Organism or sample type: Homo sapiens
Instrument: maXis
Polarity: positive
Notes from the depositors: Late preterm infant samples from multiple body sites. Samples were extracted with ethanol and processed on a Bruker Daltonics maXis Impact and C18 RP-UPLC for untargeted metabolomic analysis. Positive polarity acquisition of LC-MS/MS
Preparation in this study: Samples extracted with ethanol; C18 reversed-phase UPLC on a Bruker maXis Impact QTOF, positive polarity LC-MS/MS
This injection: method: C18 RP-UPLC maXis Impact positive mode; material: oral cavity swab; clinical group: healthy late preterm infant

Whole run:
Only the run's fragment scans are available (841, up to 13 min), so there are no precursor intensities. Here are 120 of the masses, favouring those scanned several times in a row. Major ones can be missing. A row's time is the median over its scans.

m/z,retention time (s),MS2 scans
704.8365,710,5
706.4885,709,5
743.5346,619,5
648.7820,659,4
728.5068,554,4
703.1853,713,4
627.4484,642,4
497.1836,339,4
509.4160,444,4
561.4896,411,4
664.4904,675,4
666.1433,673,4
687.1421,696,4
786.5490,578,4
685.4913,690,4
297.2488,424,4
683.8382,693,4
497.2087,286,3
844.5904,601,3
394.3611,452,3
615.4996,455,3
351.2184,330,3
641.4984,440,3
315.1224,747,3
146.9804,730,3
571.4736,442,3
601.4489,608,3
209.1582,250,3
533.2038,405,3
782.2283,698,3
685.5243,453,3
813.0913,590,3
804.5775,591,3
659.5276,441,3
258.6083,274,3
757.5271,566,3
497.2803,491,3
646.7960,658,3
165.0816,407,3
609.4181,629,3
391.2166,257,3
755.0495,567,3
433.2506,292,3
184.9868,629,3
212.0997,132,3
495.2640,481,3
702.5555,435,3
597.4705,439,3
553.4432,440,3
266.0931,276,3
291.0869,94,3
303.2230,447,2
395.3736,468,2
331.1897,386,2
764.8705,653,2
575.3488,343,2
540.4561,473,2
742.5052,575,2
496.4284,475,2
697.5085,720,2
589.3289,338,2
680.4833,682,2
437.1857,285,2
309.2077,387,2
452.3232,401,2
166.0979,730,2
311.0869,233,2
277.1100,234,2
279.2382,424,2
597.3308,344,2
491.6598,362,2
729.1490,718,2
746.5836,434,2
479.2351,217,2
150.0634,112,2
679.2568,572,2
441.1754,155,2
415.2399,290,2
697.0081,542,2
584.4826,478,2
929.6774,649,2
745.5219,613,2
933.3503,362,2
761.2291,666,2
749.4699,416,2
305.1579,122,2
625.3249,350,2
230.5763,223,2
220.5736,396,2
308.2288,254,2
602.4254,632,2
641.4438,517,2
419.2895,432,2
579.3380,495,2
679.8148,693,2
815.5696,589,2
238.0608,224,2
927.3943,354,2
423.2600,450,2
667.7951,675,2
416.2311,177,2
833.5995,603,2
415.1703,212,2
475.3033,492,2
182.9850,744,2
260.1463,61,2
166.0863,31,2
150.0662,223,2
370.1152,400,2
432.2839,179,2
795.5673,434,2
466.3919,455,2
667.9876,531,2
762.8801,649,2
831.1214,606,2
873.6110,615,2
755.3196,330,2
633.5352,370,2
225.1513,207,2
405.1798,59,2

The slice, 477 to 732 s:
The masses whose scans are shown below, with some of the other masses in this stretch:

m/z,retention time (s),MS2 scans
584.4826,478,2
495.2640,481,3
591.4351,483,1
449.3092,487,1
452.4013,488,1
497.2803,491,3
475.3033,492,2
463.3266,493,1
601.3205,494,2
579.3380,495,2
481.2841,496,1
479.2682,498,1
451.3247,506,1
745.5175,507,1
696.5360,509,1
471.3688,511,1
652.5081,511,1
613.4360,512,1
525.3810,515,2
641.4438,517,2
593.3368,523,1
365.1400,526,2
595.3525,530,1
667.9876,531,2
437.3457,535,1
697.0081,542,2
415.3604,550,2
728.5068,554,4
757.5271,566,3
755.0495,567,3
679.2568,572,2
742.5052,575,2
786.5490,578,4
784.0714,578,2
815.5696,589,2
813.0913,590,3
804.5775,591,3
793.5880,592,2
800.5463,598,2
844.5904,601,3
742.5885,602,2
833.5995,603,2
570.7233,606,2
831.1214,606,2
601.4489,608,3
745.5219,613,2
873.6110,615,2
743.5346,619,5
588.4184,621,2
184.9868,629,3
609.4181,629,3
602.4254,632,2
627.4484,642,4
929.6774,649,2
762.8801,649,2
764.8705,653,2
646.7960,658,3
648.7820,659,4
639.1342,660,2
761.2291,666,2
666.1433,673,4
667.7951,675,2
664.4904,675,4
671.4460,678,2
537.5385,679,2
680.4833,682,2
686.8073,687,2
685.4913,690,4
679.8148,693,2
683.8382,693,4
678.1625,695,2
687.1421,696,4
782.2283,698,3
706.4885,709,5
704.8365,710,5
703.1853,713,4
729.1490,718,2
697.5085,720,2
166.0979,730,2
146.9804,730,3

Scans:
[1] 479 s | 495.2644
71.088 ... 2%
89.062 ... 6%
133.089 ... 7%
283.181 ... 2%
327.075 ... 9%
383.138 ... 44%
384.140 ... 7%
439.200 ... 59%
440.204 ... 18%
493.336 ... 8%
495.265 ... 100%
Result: Tentatively tris(4-tert-butylphenyl) phosphate, CC(C)(C)c1ccc(OP(=O)(Oc2ccc(C(C)(C)C)cc2)Oc2ccc(C(C)(C)C)cc2)cc1 (C30H39O4P, [M+H]+). Estimated probability 0.64. Likely class: Organic phosphoric acids and derivatives.
Possible structures for C30H39O4P [M+H]+ (probability):
  tris(4-tert-butylphenyl) phosphate, CC(C)(C)c1ccc(OP(=O)(Oc2ccc(C(C)(C)C)cc2)Oc2ccc(C(C)(C)C)cc2)cc1: 0.64
  Tris(tert-butylphenyl) phosphate, CC(C)(C)c1ccccc1OP(=O)(Oc1ccccc1C(C)(C)C)Oc1ccccc1C(C)(C)C: 0.04
  tris(3-tert-butylphenyl) phosphate, CC(C)(C)c1cccc(OP(=O)(Oc2cccc(C(C)(C)C)c2)Oc2cccc(C(C)(C)C)c2)c1: 0.03
  other: 0.29
Annotated peaks:
  327.075: C18H16O4P+
  383.138: C22H24O4P+
  439.200: C26H32O4P+ loss of C4H8
  495.265: C30H40O4P+ (precursor)

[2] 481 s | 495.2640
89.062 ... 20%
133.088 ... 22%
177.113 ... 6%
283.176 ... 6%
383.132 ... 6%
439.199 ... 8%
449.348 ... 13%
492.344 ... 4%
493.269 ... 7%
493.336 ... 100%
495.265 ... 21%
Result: Tentative composition C30H40O4P+. This scan alone may not settle the call. Much of the strong signal is not assigned to this ion.

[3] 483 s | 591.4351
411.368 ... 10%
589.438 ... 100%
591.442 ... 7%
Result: Tentative composition C35H59O7+. Much of the strong signal is not assigned to this ion.

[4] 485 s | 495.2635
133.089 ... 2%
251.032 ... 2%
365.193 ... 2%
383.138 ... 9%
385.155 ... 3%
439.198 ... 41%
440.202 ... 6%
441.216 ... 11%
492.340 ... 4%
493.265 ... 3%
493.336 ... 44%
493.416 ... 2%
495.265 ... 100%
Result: Tentative composition C30H40O4P+. This scan alone may not settle the call.

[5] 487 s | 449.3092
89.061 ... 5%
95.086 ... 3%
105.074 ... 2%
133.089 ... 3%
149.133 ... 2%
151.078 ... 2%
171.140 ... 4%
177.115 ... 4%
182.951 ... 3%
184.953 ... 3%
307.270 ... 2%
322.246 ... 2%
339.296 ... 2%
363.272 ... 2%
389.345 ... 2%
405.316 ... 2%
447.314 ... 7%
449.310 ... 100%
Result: The ion is C28H42NaO3+. This ion alone may not settle the call.

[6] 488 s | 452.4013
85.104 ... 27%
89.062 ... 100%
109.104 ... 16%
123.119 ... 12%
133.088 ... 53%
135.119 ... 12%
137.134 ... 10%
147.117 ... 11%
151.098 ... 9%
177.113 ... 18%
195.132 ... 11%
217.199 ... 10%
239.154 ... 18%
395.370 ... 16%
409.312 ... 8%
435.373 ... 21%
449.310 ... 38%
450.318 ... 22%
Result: Tentative composition C24H54NO6+. This scan alone may not settle the call. Much of the strong signal is not assigned to this ion.

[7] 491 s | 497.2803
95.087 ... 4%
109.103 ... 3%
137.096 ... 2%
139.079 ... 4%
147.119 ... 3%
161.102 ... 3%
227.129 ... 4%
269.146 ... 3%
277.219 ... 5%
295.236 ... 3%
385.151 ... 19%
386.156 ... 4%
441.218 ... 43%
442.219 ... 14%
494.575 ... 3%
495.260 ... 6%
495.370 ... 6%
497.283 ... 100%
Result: Tentatively bis(2,4-ditert-butylphenyl) hydrogen phosphate, CC(C)(C)c1ccc(OP(=O)(O)Oc2ccc(C(C)(C)C)cc2C(C)(C)C)c(C(C)(C)C)c1 (C28H43O4P, [M+Na]+). Estimated probability 0.53. Likely class: Organic phosphoric acids and derivatives. This ion alone may not settle the call.
Annotated peaks:
  95.087: C7H11+
  109.103: C8H13+
  137.096: C9H13O+
  147.119: C11H15+
  385.151: C20H27NaO4P+
  441.218: C24H35NaO4P+ loss of C4H8
  497.283: C28H43NaO4P+ (precursor)

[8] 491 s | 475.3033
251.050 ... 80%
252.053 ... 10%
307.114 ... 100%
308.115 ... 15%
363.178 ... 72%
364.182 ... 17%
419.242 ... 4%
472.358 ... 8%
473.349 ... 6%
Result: Ion C28H44O4P+, likely [M+H]+ of C28H43O4P; structure open. Estimated probability 0.89.
Annotated peaks:
  307.114: C16H20O4P+
  363.178: C20H28O4P+

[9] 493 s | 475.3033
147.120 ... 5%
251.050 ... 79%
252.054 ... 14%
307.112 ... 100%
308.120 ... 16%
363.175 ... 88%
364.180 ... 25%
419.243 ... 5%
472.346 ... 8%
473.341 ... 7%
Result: Ion C28H44O4P+, likely [M+H]+ of C28H43O4P; structure open. Estimated probability 0.89.
Annotated peaks:
  307.112: C16H20O4P+
  363.175: C20H28O4P+

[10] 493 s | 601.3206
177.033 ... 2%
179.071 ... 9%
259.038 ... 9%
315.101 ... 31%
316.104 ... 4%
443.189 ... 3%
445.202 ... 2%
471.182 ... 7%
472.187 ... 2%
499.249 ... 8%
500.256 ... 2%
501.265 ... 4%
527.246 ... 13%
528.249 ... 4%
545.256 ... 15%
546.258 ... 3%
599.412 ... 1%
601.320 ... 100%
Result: Ion C28H51NaO10P+, likely [M+Na]+ of C28H51O10P; structure open. This scan alone may not settle the call. Estimated probability 0.73.
Annotated peaks:
  471.182: C20H33NaO9P+
  527.246: C24H41NaO9P+ loss of C4H10O
  545.256: C24H43NaO10P+ loss of C4H8
  601.320: C28H51NaO10P+ (precursor)

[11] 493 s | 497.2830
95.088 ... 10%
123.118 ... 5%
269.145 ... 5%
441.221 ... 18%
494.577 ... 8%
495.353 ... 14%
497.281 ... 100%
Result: Tentative composition C24H41N4O5S+. This scan alone may not settle the call.

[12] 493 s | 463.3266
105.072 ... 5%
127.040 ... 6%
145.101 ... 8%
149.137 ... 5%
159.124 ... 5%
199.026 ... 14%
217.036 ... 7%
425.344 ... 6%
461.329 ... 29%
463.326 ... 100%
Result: Tentative composition C29H44NaO3+. This ion alone may not settle the call.

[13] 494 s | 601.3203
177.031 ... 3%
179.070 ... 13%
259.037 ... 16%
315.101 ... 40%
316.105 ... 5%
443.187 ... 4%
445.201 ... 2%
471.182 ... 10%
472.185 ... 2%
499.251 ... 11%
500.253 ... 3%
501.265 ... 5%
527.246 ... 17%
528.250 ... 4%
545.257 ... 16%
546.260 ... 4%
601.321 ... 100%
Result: Ion C28H51NaO10P+, likely [M+Na]+ of C28H51O10P; structure open. This scan alone may not settle the call. Estimated probability 0.74.
Annotated peaks:
  471.182: C20H33NaO9P+
  527.246: C24H41NaO9P+ loss of C4H10O
  545.257: C24H43NaO10P+ loss of C4H8

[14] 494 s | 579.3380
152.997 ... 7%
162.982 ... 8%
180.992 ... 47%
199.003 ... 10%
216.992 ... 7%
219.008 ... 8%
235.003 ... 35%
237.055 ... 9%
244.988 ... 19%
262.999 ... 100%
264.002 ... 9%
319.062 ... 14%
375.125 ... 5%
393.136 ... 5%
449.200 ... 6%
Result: Comes out with scan 10, and together they fit one molecule, C28H51O10P, as [M+Na]+ there and [M+H]+ here. That would make the ion C28H52O10P+.

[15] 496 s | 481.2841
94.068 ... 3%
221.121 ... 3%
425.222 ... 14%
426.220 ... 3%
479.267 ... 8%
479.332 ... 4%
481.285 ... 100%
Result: Tentative composition C32H37N2O2+. This scan alone may not settle the call. Estimated probability 0.71.
Possible structures for C32H36N2O2 [M+H]+ (probability):
  4-[4-(4-butoxyanilino)phenyl]-N-(4-butoxyphenyl)aniline, CCCCOc1ccc(Nc2ccc(-c3ccc(Nc4ccc(OCCCC)cc4)cc3)cc2)cc1: 0.06
  CCCCn1c2cc3c(=O)c4c(C)cc(C)cc4n(CCCC)c3cc2c(=O)c2c(C)cc(C)cc21: 0.05
  2,5,9-tributyl-12H-quinolino[2,3-b]acridine-7,14-dione, CCCCc1ccc2[nH]c3cc4c(=O)c5cc(CCCC)ccc5n(CCCC)c4cc3c(=O)c2c1: 0.03
  other: 0.86
Annotated peaks:
  425.222: C28H29N2O2+ loss of C4H8
  481.285: C32H37N2O2+ (precursor)

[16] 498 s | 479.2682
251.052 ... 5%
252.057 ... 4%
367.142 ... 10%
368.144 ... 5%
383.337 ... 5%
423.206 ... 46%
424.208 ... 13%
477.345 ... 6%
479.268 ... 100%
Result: Neutral losses: C4H8 to 423.206. Tentative formulas, best first: C26H39O8+, score 0.13.

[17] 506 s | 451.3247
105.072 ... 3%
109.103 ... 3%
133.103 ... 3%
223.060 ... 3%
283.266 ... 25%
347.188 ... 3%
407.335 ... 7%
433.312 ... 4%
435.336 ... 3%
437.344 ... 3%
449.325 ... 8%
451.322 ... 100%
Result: Tentative composition C30H43O3+. This scan alone may not settle the call. Estimated probability 0.71.
Annotated peaks:
  105.072: C8H9+
  109.103: C8H13+
  133.103: C10H13+
  283.266: C18H35O2+
  407.335: C29H43O+ loss of CO2
  433.312: C30H41O2+ loss of H2O
  451.322: C30H43O3+ (precursor)

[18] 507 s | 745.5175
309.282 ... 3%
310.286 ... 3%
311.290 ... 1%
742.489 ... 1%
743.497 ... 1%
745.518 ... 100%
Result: Tentative composition C38H74NaO12+. This ion alone may not settle the call. Estimated probability 0.65.
Annotated peaks:
  309.282: C20H37O2+
  745.518: C38H74NaO12+ (precursor)

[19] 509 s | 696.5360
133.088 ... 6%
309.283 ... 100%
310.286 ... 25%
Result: Tentatively CCCCCCCCC=CCCCCCCCC(=O)OCCOCCOCCOCCOCCOCCOCCOCCOCCO or a related isomer (C36H70O11, [M+NH4]+). Estimated probability 0.56.
Annotated peaks:
  133.088: C6H13O3+
  309.283: C20H37O2+

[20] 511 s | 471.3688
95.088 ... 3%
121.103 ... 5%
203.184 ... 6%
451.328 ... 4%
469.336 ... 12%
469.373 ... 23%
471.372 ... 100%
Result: Low-mass fragments fit 121.103 C9H13+, 95.088 C7H11+.

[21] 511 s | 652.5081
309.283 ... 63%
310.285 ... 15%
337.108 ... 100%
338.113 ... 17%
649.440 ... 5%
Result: The ion is C34H70NO10+.

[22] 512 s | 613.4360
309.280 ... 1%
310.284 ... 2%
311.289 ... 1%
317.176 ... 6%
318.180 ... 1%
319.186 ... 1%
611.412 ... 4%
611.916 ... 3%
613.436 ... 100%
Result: The ion is C32H62NaO9+. This ion alone may not settle the call.

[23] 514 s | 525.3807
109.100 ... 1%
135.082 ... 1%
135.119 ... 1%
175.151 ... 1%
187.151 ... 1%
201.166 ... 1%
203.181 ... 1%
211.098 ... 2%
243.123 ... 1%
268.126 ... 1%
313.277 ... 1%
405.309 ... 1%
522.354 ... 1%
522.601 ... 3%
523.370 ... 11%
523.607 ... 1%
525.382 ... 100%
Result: Ion C28H54NaO7+, likely [M+Na]+ of C28H54O7; structure open.

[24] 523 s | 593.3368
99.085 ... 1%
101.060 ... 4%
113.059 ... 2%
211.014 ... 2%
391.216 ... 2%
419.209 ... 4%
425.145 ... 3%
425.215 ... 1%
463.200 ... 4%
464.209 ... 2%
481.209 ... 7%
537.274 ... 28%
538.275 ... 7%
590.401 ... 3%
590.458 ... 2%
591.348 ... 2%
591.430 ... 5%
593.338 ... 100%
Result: Neutral losses: C4H8 to 537.274. Tentative formulas, best first: C32H49O10+, score 0.09.

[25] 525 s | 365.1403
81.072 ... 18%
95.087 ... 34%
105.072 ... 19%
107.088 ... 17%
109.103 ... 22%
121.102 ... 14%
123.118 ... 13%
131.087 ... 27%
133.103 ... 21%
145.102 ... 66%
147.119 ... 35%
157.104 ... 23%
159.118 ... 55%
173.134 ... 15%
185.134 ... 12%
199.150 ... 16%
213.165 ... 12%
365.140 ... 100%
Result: Tentative composition C22H21O5+. Estimated probability 0.64.
Annotated peaks:
  81.072: C6H9+
  95.087: C7H11+
  105.072: C8H9+
  109.103: C8H13+
  121.102: C9H13+
  131.087: C10H11+
  133.103: C10H13+
  145.102: C11H13+
  159.118: C12H15+
  185.134: C14H17+
  365.140: C22H21O5+ (precursor)

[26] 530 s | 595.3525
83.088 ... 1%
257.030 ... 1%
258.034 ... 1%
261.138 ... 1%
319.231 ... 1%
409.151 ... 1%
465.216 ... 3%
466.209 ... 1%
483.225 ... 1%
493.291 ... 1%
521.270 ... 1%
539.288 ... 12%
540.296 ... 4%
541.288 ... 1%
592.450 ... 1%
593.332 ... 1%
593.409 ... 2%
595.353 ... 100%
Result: Neutral losses: C4H8 to 539.288. Low-mass fragments fit 83.088 C6H11+.

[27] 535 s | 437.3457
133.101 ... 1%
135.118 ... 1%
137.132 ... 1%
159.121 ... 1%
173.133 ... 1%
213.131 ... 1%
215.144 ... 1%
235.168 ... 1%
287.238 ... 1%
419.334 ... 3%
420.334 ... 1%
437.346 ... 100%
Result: The ion is C30H45O2+. This scan alone may not settle the call. Estimated probability 0.95.
Possible structures for C30H44O2 [M+H]+ (probability):
  CC1CCC2(C)CCC3(C)C(=CC(=O)C4C5(C)C=CC(=O)C(C)(C)C5CCC43C)C2C1C (in silico): 0.08
  CC1(C)CCC2(C)CCC3(C)C(=CC(=O)C4C5(C)C=CC(=O)C(C)(C)C5CCC43C)C2C1 (in silico): 0.08
  other: 0.84
Annotated peaks:
  133.101: C10H13+
  135.118: C10H15+
  137.132: C10H17+
  173.133: C13H17+
  215.144: C15H19O+
  235.168: C15H23O2+
  287.238: C20H31O+
  419.334: C30H43O+ loss of H2O
  437.346: C30H45O2+ (precursor)

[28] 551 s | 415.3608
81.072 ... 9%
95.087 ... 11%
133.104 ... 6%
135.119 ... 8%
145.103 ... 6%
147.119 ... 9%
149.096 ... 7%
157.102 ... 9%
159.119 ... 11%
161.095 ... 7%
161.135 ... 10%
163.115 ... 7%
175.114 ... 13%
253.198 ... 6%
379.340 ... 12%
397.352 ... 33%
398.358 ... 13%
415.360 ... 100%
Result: Ion C28H47O2+, likely [M+H]+ of C28H46O2; structure open. Estimated probability 0.89.
Possible structures for C28H46O2 [M+H]+ (probability):
  CC(C)C(C)CCC(C)C1CCC2C3C(C=O)=C4CC(O)CCC4(C)C3CCC12C: 0.14
  7-Ketocampesterol, CC(C)C(C)CCC(C)C1CCC2C3C(=O)C=C4CC(O)CCC4(C)C3CCC12C: 0.08
  CC(CCCC(C)(C)C)C1CCC2C3C(=O)C=C4CC(O)CCC4(C)C3CCC12C: 0.05
  CCC(CCCC1CCC2C3C(=O)C=C4CC(O)CCC4(C)C3CCC12C)C(C)C: 0.05
  other: 0.68
Annotated peaks:
  81.072: C6H9+
  95.087: C7H11+
  135.119: C10H15+
  145.103: C11H13+
  147.119: C11H15+
  149.096: C10H13O+
  157.102: C12H13+
  159.119: C12H15+
  161.095: C11H13O+
  175.114: C12H15O+
  379.340: C28H43+ loss of 2 H2O
  397.352: C28H45O+ loss of H2O
  415.360: C28H47O2+ (precursor)

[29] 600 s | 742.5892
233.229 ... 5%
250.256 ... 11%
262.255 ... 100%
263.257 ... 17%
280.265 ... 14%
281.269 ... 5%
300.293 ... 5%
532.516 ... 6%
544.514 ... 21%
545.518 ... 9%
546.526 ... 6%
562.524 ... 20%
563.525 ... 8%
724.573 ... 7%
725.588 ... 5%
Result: Ion C42H80NO9+, likely [M+H]+ of C42H79NO9; structure open. Estimated probability 0.98.
Annotated peaks:
  233.229: C17H29+
  250.256: C17H32N+
  262.255: C18H32N+
  280.265: C18H34NO+
  300.293: C18H38NO2+
  532.516: C35H66NO2+
  544.514: C36H66NO2+
  546.526: C36H68NO2+
  562.524: C36H68NO3+
  724.573: C42H78NO8+ loss of H2O

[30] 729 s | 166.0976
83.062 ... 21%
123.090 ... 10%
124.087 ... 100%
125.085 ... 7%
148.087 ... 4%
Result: Ion C8H12N3O+, likely [M+H]+ of C8H11N3O; structure open. Estimated probability 0.94. Likely class: Organonitrogen compounds.
Possible structures for C8H11N3O [M+H]+ (probability):
  N-(4,6-dimethylpyrimidin-2-yl)acetamide, CC(=O)Nc1nc(C)cc(C)n1: 0.05
  N-(2,5-dimethylpyrimidin-4-yl)acetamide, CC(=O)Nc1nc(C)ncc1C (in silico): 0.05
  other: 0.90
Annotated peaks:
  83.062: C4H7N2+ loss of C4H5NO
  124.087: C6H10N3+ loss of C2H2O
  148.087: C8H10N3+ loss of H2O

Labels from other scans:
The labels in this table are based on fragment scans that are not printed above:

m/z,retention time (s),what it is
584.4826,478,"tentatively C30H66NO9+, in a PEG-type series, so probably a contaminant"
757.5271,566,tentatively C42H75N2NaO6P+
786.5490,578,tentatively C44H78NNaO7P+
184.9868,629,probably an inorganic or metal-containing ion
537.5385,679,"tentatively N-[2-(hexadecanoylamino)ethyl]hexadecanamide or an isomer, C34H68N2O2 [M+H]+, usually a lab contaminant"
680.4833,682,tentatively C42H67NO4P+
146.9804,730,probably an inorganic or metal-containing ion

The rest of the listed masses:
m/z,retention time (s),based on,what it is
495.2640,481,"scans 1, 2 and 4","tentatively tris(4-tert-butylphenyl) phosphate, C30H39O4P [M+H]+, usually a lab contaminant"
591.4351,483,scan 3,tentatively C35H59O7+ (the spectrum may be mixed)
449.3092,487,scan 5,probably C28H42NaO3+
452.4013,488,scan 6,"tentatively C24H54NO6+ (the spectrum may be mixed), in a PEG-type series, so probably a contaminant"
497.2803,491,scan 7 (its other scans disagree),"tentatively bis(2,4-ditert-butylphenyl) hydrogen phosphate, C28H43O4P [M+Na]+, usually a lab contaminant"
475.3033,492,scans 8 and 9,probably C28H43O4P [M+H]+
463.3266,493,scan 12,tentatively C29H44NaO3+
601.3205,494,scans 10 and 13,probably C28H51O10P [M+Na]+
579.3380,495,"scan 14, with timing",probably [M+H]+ of the molecule that gives 601.3205 (C28H51O10P)
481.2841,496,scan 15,tentatively C32H37N2O2+
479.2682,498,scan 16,unassigned
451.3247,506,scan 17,tentatively C30H43O3+
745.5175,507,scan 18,tentatively C38H74NaO12+
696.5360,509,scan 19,"tentatively CCCCCCCCC=CCCCCCCCC(=O)OCCOCCOCCOCCOCCOCCOCCOCCOCCO or an isomer, C36H70O11 [M+NH4]+, usually a lab contaminant"
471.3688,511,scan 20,unassigned
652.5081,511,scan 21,probably C34H70NO10+
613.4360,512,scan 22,probably C32H62NaO9+
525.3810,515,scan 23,probably C28H54O7 [M+Na]+
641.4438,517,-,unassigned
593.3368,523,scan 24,unassigned
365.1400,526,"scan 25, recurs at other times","tentatively C22H21O5+ (perhaps background, or a peak's tail)"
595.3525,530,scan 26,unassigned
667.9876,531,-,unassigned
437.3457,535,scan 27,probably C30H45O2+
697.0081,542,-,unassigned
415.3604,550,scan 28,probably C28H46O2 [M+H]+
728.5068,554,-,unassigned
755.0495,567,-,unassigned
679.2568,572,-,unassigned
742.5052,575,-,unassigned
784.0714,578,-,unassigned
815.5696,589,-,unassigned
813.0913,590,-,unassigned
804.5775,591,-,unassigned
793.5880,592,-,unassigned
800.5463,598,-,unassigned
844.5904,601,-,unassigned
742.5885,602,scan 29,probably C42H79NO9 [M+H]+
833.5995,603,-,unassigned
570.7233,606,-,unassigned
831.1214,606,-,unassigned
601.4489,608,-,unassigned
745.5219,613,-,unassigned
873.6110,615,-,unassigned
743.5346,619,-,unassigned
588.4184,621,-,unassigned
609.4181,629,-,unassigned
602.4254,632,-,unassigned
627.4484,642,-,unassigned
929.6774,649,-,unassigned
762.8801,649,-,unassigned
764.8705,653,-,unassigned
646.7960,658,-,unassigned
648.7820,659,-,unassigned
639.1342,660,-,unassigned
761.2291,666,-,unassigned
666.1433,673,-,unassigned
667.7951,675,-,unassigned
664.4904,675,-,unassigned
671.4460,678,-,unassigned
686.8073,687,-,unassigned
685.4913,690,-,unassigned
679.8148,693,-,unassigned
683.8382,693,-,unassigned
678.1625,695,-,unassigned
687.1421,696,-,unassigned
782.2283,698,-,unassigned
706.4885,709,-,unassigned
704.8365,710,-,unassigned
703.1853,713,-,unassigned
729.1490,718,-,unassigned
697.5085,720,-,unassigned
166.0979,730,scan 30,probably C8H11N3O [M+H]+

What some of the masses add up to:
- At 494 s, 2 masses probably come from one molecule, C28H51O10P: 601.3205 [M+Na]+ and 579.3380 [M+H]+.